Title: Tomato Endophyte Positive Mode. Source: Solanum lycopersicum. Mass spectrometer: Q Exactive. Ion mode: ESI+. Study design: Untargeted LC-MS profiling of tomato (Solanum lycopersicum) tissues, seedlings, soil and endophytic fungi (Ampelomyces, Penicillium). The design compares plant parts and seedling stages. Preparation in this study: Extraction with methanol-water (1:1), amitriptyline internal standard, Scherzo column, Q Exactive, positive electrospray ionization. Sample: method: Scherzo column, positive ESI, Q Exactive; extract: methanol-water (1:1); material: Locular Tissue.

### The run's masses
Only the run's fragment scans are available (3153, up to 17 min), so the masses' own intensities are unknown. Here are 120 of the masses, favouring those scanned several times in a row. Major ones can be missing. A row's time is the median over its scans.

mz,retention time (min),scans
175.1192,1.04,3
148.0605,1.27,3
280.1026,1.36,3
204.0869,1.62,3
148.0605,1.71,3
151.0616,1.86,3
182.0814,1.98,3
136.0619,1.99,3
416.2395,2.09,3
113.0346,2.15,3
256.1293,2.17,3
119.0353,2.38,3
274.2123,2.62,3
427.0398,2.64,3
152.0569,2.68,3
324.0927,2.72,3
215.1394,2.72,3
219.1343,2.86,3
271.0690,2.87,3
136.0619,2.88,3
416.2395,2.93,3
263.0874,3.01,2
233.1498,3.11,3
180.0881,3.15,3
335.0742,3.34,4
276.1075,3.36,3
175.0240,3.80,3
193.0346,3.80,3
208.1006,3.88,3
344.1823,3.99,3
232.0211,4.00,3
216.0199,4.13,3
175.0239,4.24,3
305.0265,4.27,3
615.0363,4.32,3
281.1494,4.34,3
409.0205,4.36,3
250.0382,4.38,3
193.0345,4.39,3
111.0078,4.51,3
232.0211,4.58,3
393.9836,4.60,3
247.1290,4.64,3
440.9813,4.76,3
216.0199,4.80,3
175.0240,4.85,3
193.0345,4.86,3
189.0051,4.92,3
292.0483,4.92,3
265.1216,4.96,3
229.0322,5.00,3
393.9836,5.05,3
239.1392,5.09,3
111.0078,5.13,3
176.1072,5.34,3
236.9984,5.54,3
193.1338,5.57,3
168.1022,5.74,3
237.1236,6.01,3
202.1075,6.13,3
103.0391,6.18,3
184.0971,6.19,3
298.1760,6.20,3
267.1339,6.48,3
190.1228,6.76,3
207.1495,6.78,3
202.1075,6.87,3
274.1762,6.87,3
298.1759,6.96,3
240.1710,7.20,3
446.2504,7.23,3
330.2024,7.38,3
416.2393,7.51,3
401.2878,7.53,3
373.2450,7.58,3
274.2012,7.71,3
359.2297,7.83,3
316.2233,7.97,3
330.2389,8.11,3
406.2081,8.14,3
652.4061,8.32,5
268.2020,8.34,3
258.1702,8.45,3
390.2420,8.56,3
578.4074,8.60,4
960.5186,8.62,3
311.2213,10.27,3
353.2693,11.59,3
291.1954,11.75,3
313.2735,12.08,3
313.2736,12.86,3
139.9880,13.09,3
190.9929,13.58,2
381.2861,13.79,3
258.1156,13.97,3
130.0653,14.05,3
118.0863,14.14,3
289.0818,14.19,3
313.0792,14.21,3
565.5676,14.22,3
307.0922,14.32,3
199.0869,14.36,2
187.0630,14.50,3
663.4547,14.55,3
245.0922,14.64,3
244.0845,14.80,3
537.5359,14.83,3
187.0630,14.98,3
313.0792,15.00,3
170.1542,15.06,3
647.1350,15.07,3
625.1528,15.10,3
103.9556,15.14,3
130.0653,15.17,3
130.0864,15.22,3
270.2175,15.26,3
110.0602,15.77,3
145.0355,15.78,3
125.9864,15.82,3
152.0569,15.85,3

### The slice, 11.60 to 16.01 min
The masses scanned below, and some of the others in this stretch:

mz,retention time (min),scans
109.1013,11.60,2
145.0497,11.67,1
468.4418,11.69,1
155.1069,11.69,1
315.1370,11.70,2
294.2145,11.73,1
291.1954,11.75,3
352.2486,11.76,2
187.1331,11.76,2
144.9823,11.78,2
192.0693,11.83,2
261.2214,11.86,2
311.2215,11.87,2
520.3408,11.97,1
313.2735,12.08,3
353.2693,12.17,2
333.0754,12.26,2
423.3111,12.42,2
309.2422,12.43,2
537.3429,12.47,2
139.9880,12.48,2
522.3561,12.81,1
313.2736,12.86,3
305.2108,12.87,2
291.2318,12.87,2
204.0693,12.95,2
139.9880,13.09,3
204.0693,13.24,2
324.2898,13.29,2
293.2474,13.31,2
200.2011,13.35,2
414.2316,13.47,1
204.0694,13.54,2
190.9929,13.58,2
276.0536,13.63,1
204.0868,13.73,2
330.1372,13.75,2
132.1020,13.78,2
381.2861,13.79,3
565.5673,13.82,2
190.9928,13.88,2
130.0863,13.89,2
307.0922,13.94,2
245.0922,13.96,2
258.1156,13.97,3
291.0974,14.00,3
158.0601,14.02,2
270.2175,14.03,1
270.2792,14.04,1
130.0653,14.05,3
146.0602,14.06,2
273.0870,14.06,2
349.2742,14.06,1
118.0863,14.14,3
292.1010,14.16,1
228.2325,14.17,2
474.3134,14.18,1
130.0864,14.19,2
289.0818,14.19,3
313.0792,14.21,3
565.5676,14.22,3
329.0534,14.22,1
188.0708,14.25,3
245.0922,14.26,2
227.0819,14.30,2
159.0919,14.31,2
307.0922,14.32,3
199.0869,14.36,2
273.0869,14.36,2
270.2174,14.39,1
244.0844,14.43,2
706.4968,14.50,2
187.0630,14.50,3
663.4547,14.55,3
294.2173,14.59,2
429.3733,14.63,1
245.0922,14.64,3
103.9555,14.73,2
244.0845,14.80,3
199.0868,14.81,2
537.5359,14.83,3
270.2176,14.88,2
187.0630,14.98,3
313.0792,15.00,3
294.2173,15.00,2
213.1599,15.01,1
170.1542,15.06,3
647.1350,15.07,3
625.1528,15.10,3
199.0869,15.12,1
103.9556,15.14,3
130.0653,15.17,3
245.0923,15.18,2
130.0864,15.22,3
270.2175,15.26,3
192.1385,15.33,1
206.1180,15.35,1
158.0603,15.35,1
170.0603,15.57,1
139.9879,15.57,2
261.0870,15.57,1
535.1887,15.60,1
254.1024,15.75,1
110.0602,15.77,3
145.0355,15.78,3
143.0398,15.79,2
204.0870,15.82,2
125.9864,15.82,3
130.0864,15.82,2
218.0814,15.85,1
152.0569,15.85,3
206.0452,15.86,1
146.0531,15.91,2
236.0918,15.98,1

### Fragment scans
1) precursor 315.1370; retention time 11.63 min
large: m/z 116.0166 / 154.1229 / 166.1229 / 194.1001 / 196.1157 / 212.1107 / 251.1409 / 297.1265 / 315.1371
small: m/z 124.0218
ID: Neutral losses: H2O to 297.1265. Candidate ion formulas, none certain: C14H23N2O4S+, score 0.78. Top candidate: [M+H]+ of C14H22N2O4S. If C14H23N2O4S+: fragments: 297.1265 C14H21N2O3S+, 212.1107 C11H18NOS+, 196.1157 C11H18NS+, 194.1001 C11H16NS+, 166.1229 C10H16NO+, 154.1229 C9H16NO+, 124.0218 C6H6NS+, 116.0166 C4H6NOS+.

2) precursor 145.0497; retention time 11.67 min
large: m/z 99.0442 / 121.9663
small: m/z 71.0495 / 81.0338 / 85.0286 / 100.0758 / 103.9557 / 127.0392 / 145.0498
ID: Ion formula C6H9O4+; adduct and structure open. Much of the strong signal is not assigned to this ion.

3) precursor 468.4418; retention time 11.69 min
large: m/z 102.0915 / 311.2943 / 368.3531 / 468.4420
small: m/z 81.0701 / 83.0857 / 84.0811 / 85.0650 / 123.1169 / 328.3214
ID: [M+H]+ of C29H57NO3; probably CCCCCCCCCCCCCCCCCC(=O)OCCN1C(C)(C)CC(O)CC1(C)C or a near isomer. (p = 0.71).
Annotated peaks: 81.0701: C6H9+ | 83.0857: C6H11+ | 84.0811: C5H10N+ | 85.0650: C5H9O+ | 102.0915: C5H12NO+ | 123.1169: C9H15+ | 311.2943: C20H39O2+ | 328.3214: C20H42NO2+ | 368.3531: C23H46NO2+ | 468.4420: C29H58NO3+ (precursor)

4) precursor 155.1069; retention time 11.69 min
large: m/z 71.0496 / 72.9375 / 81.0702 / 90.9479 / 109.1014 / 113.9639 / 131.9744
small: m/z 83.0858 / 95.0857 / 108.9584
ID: C9H15O2+; most likely C9H14O2 as [M+H]+. No structure assigned. Much of the strong signal is not assigned to this ion.

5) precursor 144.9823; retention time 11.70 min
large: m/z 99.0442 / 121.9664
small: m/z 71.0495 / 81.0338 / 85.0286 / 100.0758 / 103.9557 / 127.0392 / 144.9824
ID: Likely inorganic or metal-containing ion. This scan alone may not settle the call. (p = 0.78)

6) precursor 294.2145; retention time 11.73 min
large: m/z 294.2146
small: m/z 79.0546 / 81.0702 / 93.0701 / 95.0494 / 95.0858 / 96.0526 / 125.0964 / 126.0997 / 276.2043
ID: Ion formula C18H29O3+; adduct and structure open. The selected precursor is its M+1 isotope peak. (p = 0.98)

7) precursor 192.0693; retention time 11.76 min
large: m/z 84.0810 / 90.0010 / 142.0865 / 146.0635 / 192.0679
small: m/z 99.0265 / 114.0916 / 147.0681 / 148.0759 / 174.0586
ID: C7H14NO3S+; most likely C7H13NO3S as [M+H]+. No structure assigned. (p = 0.77).
Annotated peaks: 84.0810: C5H10N+ | 90.0010: C2H4NOS+ | 99.0265: C5H7S+ | 114.0916: C6H12NO+ | 142.0865: C7H12NO2+ | 146.0635: C6H12NOS+ | 174.0586: C7H12NO2S+ | 192.0679: C7H14NO3S+ (precursor)

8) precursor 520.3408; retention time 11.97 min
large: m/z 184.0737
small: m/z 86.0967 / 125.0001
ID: C26H51NO7P+; most likely C26H50NO7P as [M+H]+. No structure assigned. (p = 0.92).
Annotated peaks: 86.0967: C5H12N+ | 125.0001: C2H6O4P+ | 184.0737: C5H15NO4P+

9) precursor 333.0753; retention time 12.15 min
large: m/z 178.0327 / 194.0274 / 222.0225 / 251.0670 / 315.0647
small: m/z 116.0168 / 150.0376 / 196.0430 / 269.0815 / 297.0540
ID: C12H17N2O7S+; most likely C12H16N2O7S as [M+H]+. No structure assigned. (p = 0.96).
Annotated peaks: 116.0168: C4H6NOS+ | 150.0376: C8H8NS+ | 178.0327: C9H8NOS+ | 194.0274: C9H8NO2S+ | 196.0430: C9H10NO2S+ | 222.0225: C10H8NO3S+ | 251.0670: C11H11N2O5+ | 297.0540: C12H13N2O5S+ | 315.0647: C12H15N2O6S+

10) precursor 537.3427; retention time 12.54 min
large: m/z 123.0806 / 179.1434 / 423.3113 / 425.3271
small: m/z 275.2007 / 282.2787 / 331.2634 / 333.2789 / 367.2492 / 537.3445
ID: Ion formula C30H49O8+; adduct and structure open. (p = 0.92).
Annotated peaks: 123.0806: C8H11O+ | 179.1434: C12H19O+ | 275.2007: C18H27O2+ | 331.2634: C22H35O2+ | 333.2789: C22H37O2+ | 367.2492: C21H35O5+ | 423.3113: C25H43O5+ | 425.3271: C25H45O5+ | 537.3445: C30H49O8+ (precursor)

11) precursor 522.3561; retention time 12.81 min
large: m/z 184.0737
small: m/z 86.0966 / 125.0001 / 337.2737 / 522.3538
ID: Ion formula C26H53NO7P+; adduct and structure open. (p = 1.00).
Annotated peaks: 86.0966: C5H12N+ | 125.0001: C2H6O4P+ | 184.0737: C5H15NO4P+ | 522.3538: C26H53NO7P+ (precursor)

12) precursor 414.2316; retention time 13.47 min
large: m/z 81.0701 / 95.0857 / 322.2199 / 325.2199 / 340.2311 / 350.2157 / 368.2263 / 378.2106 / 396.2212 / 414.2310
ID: Ion formula C21H36NO5S+; adduct and structure open. (p = 0.98).
Annotated peaks: 81.0701: C6H9+ | 95.0857: C7H11+ | 322.2199: C19H32NOS+ | 325.2199: C19H33O2S+ | 340.2311: C19H34NO2S+ | 350.2157: C20H32NO2S+ | 368.2263: C20H34NO3S+ | 378.2106: C21H32NO3S+ | 396.2212: C21H34NO4S+ | 414.2310: C21H36NO5S+ (precursor)

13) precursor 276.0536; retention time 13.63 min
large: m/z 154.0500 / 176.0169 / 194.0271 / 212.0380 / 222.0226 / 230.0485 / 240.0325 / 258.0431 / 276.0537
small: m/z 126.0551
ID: C10H14NO6S+; most likely C10H13NO6S as [M+H]+. No structure assigned. (p = 0.78).
Annotated peaks: 126.0551: C6H8NO2+ | 154.0500: C7H8NO3+ | 176.0169: C9H6NOS+ | 194.0271: C9H8NO2S+ | 212.0380: C9H10NO3S+ | 222.0226: C10H8NO3S+ | 230.0485: C9H12NO4S+ | 240.0325: C10H10NO4S+ | 258.0431: C10H12NO5S+ | 276.0537: C10H14NO6S+ (precursor)

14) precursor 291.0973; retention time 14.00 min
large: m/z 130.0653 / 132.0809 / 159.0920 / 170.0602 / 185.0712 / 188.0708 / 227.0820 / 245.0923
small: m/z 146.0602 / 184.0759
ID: Tentatively Malonyltryptophan, O=C(O)CC(=O)NC(Cc1c[nH]c2ccccc12)C(=O)O (C14H14N2O5, [M+H]+). (p = 0.52). Class: Carboxylic acids and derivatives.
Chance of each structure for C14H14N2O5 [M+H]+: Malonyltryptophan, O=C(O)CC(=O)NC(Cc1c[nH]c2ccccc12)C(=O)O: 52% | something else: 48%
Annotated peaks: 130.0653: C9H8N+ | 132.0809: C9H10N+ | 146.0602: C9H8NO+ | 159.0920: C10H11N2+ | 170.0602: C11H8NO+ | 184.0759: C12H10NO+ | 185.0712: C11H9N2O+ | 188.0708: C11H10NO2+ | 227.0820: C13H11N2O2+ | 245.0923: C13H13N2O3+

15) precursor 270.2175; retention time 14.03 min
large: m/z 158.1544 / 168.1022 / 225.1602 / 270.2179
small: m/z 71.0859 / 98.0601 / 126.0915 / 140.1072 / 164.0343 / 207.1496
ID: C14H28N3O2+; most likely C14H27N3O2 as [M+H]+. No structure assigned. (p = 0.88).
Annotated peaks: 71.0859: C5H11+ | 98.0601: C5H8NO+ | 126.0915: C7H12NO+ | 140.1072: C8H14NO+ | 158.1544: C9H20NO+ | 168.1022: C9H14NO2+ | 207.1496: C12H19N2O+ | 225.1602: C12H21N2O2+ | 270.2179: C14H28N3O2+ (precursor)

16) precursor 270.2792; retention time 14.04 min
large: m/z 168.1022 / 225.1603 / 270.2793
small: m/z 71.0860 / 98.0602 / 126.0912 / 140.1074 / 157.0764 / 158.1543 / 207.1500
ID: By mass alone: 158.1543 C9H20NO+, 71.0860 C5H11+.

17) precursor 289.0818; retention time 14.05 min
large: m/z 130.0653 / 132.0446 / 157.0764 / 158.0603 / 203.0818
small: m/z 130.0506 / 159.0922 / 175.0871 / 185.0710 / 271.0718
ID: Ion formula C14H13N2O5+; adduct and structure open. (p = 0.97).
Annotated peaks: 130.0506: C5H8NO3+ | 130.0653: C9H8N+ | 132.0446: C8H6NO+ | 157.0764: C10H9N2+ | 158.0603: C10H8NO+ | 159.0922: C10H11N2+ | 175.0871: C10H11N2O+ | 185.0710: C11H9N2O+ | 203.0818: C11H11N2O2+ | 271.0718: C14H11N2O4+

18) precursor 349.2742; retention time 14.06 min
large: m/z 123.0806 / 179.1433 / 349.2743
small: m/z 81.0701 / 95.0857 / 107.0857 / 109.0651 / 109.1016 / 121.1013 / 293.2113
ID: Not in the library, but it fragments like FA 20:3 offset by +42.0106 = +C2H2O. (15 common, 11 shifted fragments) That gives C22H36O3 ([M+H]+). The scaffold is a hypothesis.
Annotated peaks: 81.0701: C6H9+ | 95.0857: C7H11+ | 107.0857: C8H11+ | 109.0651: C7H9O+ | 109.1016: C8H13+ | 121.1013: C9H13+ | 123.0806: C8H11O+ | 179.1433: C12H19O+ | 293.2113: C18H29O3+ | 349.2743: C22H37O3+ (precursor)

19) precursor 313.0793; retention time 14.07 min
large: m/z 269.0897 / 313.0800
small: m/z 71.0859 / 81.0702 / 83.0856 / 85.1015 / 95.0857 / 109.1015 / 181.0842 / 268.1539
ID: Tentatively Malonyltryptophan, O=C(O)CC(=O)NC(Cc1c[nH]c2ccccc12)C(=O)O (C14H14N2O5, [M+Na]+). Another ion of the same compound would help confirm this. (p = 0.59).
Annotated peaks: 81.0702: C6H9+ | 83.0856: C6H11+ | 95.0857: C7H11+ | 269.0897: C13H14N2NaO3+ | 313.0800: C14H14N2NaO5+ (precursor)

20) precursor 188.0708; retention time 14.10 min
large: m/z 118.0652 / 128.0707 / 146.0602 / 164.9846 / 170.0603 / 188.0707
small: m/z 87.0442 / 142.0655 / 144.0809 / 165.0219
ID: Ion formula C11H10NO2+; adduct and structure open. (p = 1.00).
Annotated peaks: 118.0652: C8H8N+ | 142.0655: C10H8N+ | 144.0809: C10H10N+ | 146.0602: C9H8NO+ | 170.0603: C11H8NO+ | 188.0707: C11H10NO2+ (precursor)

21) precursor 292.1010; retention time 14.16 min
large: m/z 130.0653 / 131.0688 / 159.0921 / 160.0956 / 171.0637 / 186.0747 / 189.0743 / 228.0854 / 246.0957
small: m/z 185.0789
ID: Ion formula C14H15N2O5+; adduct and structure open. The selected precursor is its M+1 isotope peak.

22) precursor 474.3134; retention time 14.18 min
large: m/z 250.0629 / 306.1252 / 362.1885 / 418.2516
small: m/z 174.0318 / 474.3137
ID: Tentative composition C28H45NO3P+. (p = 0.72). Class: Benzene and substituted derivatives.
Chance of each structure for C28H44NO3P [M+H]+: CC(C)(C)c1ccc(OP(N)(=O)Oc2ccc(C(C)(C)C)cc2C(C)(C)C)c(C(C)(C)C)c1 (in silico): 18% | something else: 82%
Annotated peaks: 174.0318: C6H9NO3P+ | 250.0629: C12H13NO3P+ | 306.1252: C16H21NO3P+ | 362.1885: C20H29NO3P+ | 418.2516: C24H37NO3P+ | 474.3137: C28H45NO3P+ (precursor)

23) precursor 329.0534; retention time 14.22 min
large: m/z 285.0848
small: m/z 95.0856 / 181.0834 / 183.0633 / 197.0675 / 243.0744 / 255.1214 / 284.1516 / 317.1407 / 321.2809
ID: Comes out with scan 19, and together they fit one molecule, C14H14N2O5, as [M+Na]+ there and [M+K]+ here. So this ion is probably C14H14KN2O5+.

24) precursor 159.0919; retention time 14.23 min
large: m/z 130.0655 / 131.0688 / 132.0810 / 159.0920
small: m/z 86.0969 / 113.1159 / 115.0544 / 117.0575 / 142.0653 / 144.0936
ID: C10H11N2+; most likely C10H10N2 as [M+H]+. No structure assigned.

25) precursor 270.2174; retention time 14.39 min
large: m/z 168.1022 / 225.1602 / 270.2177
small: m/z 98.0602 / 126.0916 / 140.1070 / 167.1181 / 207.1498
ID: C14H28N3O2+; most likely C14H27N3O2 as [M+H]+. No structure assigned. (p = 0.90).
Annotated peaks: 98.0602: C5H8NO+ | 126.0916: C7H12NO+ | 140.1070: C8H14NO+ | 167.1181: C9H15N2O+ | 168.1022: C9H14NO2+ | 207.1498: C12H19N2O+ | 225.1602: C12H21N2O2+ | 270.2177: C14H28N3O2+ (precursor)

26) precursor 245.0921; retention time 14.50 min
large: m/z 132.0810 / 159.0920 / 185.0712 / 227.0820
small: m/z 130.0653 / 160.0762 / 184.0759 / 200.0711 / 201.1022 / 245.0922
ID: Ion formula C13H13N2O3+; adduct and structure open. (p = 1.00).
Annotated peaks: 130.0653: C9H8N+ | 132.0810: C9H10N+ | 159.0920: C10H11N2+ | 160.0762: C10H10NO+ | 184.0759: C12H10NO+ | 185.0712: C11H9N2O+ | 200.0711: C12H10NO2+ | 201.1022: C12H13N2O+ | 227.0820: C13H11N2O2+ | 245.0922: C13H13N2O3+ (precursor)

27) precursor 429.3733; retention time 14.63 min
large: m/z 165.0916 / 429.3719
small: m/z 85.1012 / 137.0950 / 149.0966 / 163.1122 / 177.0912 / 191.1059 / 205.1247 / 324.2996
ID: Ion formula C29H49O2+; adduct and structure open. (p = 0.98).
Chance of each structure for C29H48O2 [M+H]+: Cc1c(C)c2c(c(C)c1O)CCC(C)(C=CCC(C)CCCC(C)CCCC(C)C)O2: 26% | something else: 74%
Annotated peaks: 85.1012: C6H13+ | 149.0966: C10H13O+ | 163.1122: C11H15O+ | 165.0916: C10H13O2+ | 177.0912: C11H13O2+ | 429.3719: C29H49O2+ (precursor)

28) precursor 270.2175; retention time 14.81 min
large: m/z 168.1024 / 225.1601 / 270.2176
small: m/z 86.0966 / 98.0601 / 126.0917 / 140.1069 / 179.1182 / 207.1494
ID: C14H28N3O2+; most likely C14H27N3O2 as [M+H]+. No structure assigned. (p = 0.90).
Annotated peaks: 98.0601: C5H8NO+ | 126.0917: C7H12NO+ | 140.1069: C8H14NO+ | 168.1024: C9H14NO2+ | 207.1494: C12H19N2O+ | 225.1601: C12H21N2O2+ | 270.2176: C14H28N3O2+ (precursor)

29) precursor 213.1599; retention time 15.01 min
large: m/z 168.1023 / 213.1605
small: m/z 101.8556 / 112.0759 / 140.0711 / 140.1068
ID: C11H21N2O2+; most likely C11H20N2O2 as [M+H]+. No structure assigned. (p = 0.98).
Annotated peaks: 112.0759: C6H10NO+ | 140.0711: C7H10NO2+ | 168.1023: C9H14NO2+ | 213.1605: C11H21N2O2+ (precursor)

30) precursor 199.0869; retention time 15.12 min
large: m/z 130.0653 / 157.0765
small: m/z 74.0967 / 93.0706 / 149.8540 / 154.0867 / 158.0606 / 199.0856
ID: Ion formula C12H11N2O+; adduct and structure open. (p = 0.99).
Chance of each structure for C12H10N2O [M+H]+: Pimprinine, Cc1ncc(-c2c[nH]c3ccccc23)o1: 34% | something else: 66%
Annotated peaks: 130.0653: C9H8N+ | 157.0765: C10H9N2+ | 158.0606: C10H8NO+ | 199.0856: C12H11N2O+ (precursor)

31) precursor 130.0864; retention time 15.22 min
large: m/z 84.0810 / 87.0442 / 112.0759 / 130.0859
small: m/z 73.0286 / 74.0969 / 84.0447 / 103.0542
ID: C6H12NO2+; most likely C6H11NO2 as [M+H]+. No structure assigned. (p = 0.93).
Annotated peaks: 73.0286: C3H5O2+ | 74.0969: C4H12N+ | 84.0447: C4H6NO+ | 84.0810: C5H10N+ | 87.0442: C4H7O2+ | 112.0759: C6H10NO+ | 130.0859: C6H12NO2+ (precursor)

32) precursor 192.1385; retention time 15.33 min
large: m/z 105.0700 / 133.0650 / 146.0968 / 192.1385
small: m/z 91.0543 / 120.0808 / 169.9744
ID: C12H18NO+; most likely C12H17NO as [M+H]+. No structure assigned. (p = 0.78).
Annotated peaks: 91.0543: C7H7+ | 105.0700: C8H9+ | 120.0808: C8H10N+ | 133.0650: C9H9O+ | 146.0968: C10H12N+ | 192.1385: C12H18NO+ (precursor)

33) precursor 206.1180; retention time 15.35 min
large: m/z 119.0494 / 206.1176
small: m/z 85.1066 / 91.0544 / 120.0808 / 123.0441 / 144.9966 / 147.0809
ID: Ion formula C12H16NO2+; adduct and structure open. (p = 0.99).
Annotated peaks: 91.0544: C7H7+ | 119.0494: C8H7O+ | 120.0808: C8H10N+ | 123.0441: C7H7O2+ | 147.0809: C10H11O+ | 206.1176: C12H16NO2+ (precursor)

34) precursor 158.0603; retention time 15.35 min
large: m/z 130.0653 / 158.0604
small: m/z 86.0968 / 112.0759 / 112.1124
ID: Ion formula C10H8NO+; adduct and structure open. (p = 0.98).
Annotated peaks: 130.0653: C9H8N+ | 158.0604: C10H8NO+ (precursor)

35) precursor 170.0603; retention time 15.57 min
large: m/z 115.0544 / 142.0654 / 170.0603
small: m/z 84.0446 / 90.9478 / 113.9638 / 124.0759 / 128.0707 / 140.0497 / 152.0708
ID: Ion formula C11H8NO+; adduct and structure open. (p = 1.00).
Annotated peaks: 115.0544: C9H7+ | 140.0497: C10H6N+ | 142.0654: C10H8N+ | 170.0603: C11H8NO+ (precursor)

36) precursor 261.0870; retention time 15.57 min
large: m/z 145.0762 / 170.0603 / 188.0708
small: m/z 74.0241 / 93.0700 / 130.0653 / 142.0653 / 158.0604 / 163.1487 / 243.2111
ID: Tentative composition C13H13N2O4+. (p = 0.62).
Chance of each structure for C13H12N2O4 [M+H]+: O=C(O)C1Cc2c([nH]c3ccccc23)C(C(=O)O)N1: 38% | O=CC(=O)NC(Cc1c[nH]c2ccccc12)C(=O)O (in silico): 4% | something else: 58%
Annotated peaks: 74.0241: C2H4NO2+ | 93.0700: C7H9+ | 130.0653: C9H8N+ | 142.0653: C10H8N+ | 145.0762: C9H9N2+ | 158.0604: C10H8NO+ | 170.0603: C11H8NO+ | 188.0708: C11H10NO2+

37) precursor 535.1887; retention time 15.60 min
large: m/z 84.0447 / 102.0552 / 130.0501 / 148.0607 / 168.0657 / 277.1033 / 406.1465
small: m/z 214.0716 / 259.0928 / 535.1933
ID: C20H31N4O13+; most likely C20H30N4O13 as [M+H]+. No structure assigned. (p = 0.98). Class: Carboxylic acids and derivatives.
Chance of each structure for C20H30N4O13 [M+H]+: NC(CCC(=O)NC(CCC(=O)NC(CCC(=O)NC(CCC(=O)O)C(=O)O)C(=O)O)C(=O)O)C(=O)O (in silico): 15% | NC(CCC(=O)NC(CCC(=O)NC(CCC(=O)O)C(=O)NC(CCC(=O)O)C(=O)O)C(=O)O)C(=O)O: 14% | NC(CCC(=O)NC(CCC(=O)O)C(=O)NC(CCC(=O)NC(CCC(=O)O)C(=O)O)C(=O)O)C(=O)O: 10% | something else: 61%
Annotated peaks: 84.0447: C4H6NO+ | 102.0552: C4H8NO2+ | 130.0501: C5H8NO3+ | 148.0607: C5H10NO4+ | 168.0657: C8H10NO3+ | 214.0716: C9H12NO5+ | 259.0928: C10H15N2O6+ | 277.1033: C10H17N2O7+ | 406.1465: C15H24N3O10+ | 535.1933: C20H31N4O13+ (precursor)

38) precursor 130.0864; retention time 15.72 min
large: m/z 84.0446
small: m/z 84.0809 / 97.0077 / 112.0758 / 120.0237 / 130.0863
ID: Ion formula C6H12NO2+; adduct and structure open. (p = 1.00).
Annotated peaks: 84.0446: C4H6NO+ | 84.0809: C5H10N+ | 130.0863: C6H12NO2+ (precursor)

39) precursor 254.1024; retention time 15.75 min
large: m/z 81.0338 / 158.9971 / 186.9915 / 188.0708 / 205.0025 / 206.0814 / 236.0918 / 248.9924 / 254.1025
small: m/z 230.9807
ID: Ion formula C12H16NO5+; adduct and structure open. (p = 0.99).
Chance of each structure for C12H15NO5 [M+H]+: O=Cc1ccc2n1CC1(CC(O)C(CO)O1)OC2: 15% | O=Cc1ccc2n1CC1(CC(O)C(O)CO1)OC2: 15% | O=Cc1ccc2n1CC1(CC2)OC(O)C(CO)O1: 5% | something else: 65%
Annotated peaks: 81.0338: C5H5O+ | 188.0708: C11H10NO2+ | 206.0814: C11H12NO3+ | 236.0918: C12H14NO4+ | 254.1025: C12H16NO5+ (precursor)

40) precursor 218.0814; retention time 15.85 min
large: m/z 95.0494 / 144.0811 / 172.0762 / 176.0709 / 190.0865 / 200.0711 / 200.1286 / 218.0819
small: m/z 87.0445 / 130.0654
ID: Ion formula C12H12NO3+; adduct and structure open. (p = 0.99).
Chance of each structure: O=Cc1ccc(CO)n1Cc1ccc(CO)o1 as [M+H-H2O]+: 19% | 7-hydroxy-4,4a,6,7-tetrahydrophenoxazin-3-one, O=C1C=CC2=NC3=C(CC(O)C=C3)OC2C1 as [M+H]+: 3% | something else: 78%
Annotated peaks: 87.0445: C4H7O2+ | 95.0494: C6H7O+ | 130.0654: C9H8N+ | 144.0811: C10H10N+ | 172.0762: C11H10NO+ | 176.0709: C10H10NO2+ | 190.0865: C11H12NO2+ | 200.0711: C12H10NO2+ | 218.0819: C12H12NO3+ (precursor)

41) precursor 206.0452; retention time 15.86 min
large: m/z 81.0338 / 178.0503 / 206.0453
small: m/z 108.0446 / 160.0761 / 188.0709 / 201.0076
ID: Tentatively xanthurenic acid, O=C(O)c1cc(O)c2cccc(O)c2n1 or a related isomer (C10H7NO4, [M+H]+). (p = 0.54).
Chance of each structure for C10H7NO4 [M+H]+: xanthurenic acid, O=C(O)c1cc(O)c2cccc(O)c2n1: 23% | 5-hydroxy-1-oxo-2H-isoquinoline-3-carboxylic acid, O=C(O)c1cc2c(O)cccc2c(=O)[nH]1: 7% | (8-hydroxy-4-oxo-1H-quinolin-2-yl) formate, O=COc1cc(=O)c2cccc(O)c2[nH]1: 5% | 6-hydroxykynurenic acid, O=C(O)c1cc(=O)c2cc(O)ccc2[nH]1: 4% | something else: 61%
Annotated peaks: 81.0338: C5H5O+ | 108.0446: C6H6NO+ | 178.0503: C9H8NO3+ | 206.0453: C10H8NO4+ (precursor)

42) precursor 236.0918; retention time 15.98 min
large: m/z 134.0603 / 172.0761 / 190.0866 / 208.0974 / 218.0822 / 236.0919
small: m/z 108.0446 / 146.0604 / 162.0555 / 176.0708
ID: Ion formula C12H14NO4+; adduct and structure open. (p = 0.99).
Annotated peaks: 108.0446: C6H6NO+ | 134.0603: C8H8NO+ | 146.0604: C9H8NO+ | 162.0555: C9H8NO2+ | 172.0761: C11H10NO+ | 176.0708: C10H10NO2+ | 190.0866: C11H12NO2+ | 208.0974: C11H14NO3+ | 218.0822: C12H12NO3+ | 236.0919: C12H14NO4+ (precursor)

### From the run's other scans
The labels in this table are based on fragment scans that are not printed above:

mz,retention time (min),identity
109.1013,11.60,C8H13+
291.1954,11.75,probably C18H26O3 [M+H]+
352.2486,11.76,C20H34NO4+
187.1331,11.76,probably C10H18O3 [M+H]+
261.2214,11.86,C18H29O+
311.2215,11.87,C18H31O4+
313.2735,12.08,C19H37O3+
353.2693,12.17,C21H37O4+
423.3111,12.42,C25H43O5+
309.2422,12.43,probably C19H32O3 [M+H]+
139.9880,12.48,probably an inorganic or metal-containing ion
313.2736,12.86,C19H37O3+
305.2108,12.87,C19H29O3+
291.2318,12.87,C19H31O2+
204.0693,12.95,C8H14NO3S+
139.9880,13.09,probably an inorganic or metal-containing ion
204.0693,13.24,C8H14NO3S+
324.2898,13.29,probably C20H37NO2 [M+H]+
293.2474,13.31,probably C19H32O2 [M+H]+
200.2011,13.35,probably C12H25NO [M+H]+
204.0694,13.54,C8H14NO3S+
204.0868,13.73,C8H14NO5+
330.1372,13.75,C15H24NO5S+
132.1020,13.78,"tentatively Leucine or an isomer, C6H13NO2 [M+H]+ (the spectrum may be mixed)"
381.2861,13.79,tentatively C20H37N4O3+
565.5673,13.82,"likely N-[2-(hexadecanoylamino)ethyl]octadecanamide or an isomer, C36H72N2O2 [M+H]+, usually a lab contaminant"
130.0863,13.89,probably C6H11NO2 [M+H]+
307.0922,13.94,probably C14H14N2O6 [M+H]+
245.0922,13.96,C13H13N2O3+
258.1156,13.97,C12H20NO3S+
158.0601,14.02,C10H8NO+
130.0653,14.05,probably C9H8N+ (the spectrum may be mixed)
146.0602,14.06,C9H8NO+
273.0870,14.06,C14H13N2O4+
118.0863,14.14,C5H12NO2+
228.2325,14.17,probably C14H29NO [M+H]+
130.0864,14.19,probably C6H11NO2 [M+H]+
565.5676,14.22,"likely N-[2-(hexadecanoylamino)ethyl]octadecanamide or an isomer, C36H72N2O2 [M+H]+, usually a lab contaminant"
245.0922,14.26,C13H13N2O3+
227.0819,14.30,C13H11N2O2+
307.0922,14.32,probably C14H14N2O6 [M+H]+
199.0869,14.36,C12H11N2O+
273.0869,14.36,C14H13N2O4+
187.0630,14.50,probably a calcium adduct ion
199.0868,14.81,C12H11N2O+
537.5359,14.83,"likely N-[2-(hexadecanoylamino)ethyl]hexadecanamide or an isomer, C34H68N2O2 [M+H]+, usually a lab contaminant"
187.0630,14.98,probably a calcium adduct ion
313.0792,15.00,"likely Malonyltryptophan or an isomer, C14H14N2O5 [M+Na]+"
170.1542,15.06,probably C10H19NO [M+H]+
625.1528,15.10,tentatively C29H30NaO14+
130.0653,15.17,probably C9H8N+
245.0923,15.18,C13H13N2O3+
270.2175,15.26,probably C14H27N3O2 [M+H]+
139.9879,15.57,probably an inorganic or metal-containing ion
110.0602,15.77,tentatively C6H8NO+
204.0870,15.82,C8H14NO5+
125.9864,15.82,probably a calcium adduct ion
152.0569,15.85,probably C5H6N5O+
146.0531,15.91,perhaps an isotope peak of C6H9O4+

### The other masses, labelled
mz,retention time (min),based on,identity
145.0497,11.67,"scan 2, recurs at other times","probably C6H9O4+ (the spectrum may be mixed) (perhaps background, or a peak's tail)"
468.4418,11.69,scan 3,"likely CCCCCCCCCCCCCCCCCC(=O)OCCN1C(C)(C)CC(O)CC1(C)C or an isomer, C29H57NO3 [M+H]+, usually a lab contaminant"
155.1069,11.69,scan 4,probably C9H14O2 [M+H]+ (the spectrum may be mixed)
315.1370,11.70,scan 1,not assigned
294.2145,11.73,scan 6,perhaps an isotope peak of C18H29O3+
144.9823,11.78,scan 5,probably an inorganic or metal-containing ion
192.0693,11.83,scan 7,probably C7H13NO3S [M+H]+
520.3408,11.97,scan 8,probably C26H50NO7P [M+H]+
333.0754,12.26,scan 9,probably C12H16N2O7S [M+H]+
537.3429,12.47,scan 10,C30H49O8+
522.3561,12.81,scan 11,C26H53NO7P+
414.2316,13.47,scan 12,C21H36NO5S+
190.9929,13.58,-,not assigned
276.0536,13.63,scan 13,probably C10H13NO6S [M+H]+
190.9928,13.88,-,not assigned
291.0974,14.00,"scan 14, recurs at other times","tentatively Malonyltryptophan, C14H14N2O5 [M+H]+ (perhaps background, or a peak's tail)"
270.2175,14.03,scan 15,probably C14H27N3O2 [M+H]+
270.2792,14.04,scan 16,not assigned
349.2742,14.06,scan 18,probably C22H36O3 [M+H]+
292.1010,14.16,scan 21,perhaps an isotope peak of C14H15N2O5+
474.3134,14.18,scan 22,tentatively C28H45NO3P+
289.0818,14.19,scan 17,C14H13N2O5+
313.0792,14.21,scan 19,"tentatively Malonyltryptophan, C14H14N2O5 [M+Na]+"
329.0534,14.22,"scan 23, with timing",probably [M+K]+ of the molecule that gives 313.0792 (tentatively Malonyltryptophan)
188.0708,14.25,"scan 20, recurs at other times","C11H10NO2+ (perhaps background, or a peak's tail)"
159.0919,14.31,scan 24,probably C10H10N2 [M+H]+
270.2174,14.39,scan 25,probably C14H27N3O2 [M+H]+
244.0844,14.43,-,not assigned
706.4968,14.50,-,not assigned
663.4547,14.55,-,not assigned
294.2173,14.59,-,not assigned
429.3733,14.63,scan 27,C29H49O2+
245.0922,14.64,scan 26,C13H13N2O3+
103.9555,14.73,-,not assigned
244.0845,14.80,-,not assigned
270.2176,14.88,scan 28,probably C14H27N3O2 [M+H]+
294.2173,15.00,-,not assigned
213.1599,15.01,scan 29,probably C11H20N2O2 [M+H]+
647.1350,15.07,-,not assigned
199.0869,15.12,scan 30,C12H11N2O+
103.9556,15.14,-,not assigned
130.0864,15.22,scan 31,probably C6H11NO2 [M+H]+
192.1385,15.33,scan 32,probably C12H17NO [M+H]+
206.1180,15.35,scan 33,C12H16NO2+
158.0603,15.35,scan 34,C10H8NO+
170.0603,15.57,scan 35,C11H8NO+
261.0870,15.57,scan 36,tentatively C13H13N2O4+
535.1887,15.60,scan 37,probably C20H30N4O13 [M+H]+
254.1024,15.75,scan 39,C12H16NO5+
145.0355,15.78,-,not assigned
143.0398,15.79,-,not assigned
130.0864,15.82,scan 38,C6H12NO2+
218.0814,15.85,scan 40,C12H12NO3+
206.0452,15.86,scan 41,"tentatively xanthurenic acid or an isomer, C10H7NO4 [M+H]+"
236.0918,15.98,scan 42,C12H14NO4+

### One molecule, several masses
- At 14.21 min, 2 masses probably come from one molecule, tentatively Malonyltryptophan (C14H14N2O5): 313.0792 [M+Na]+ and 329.0534 [M+K]+.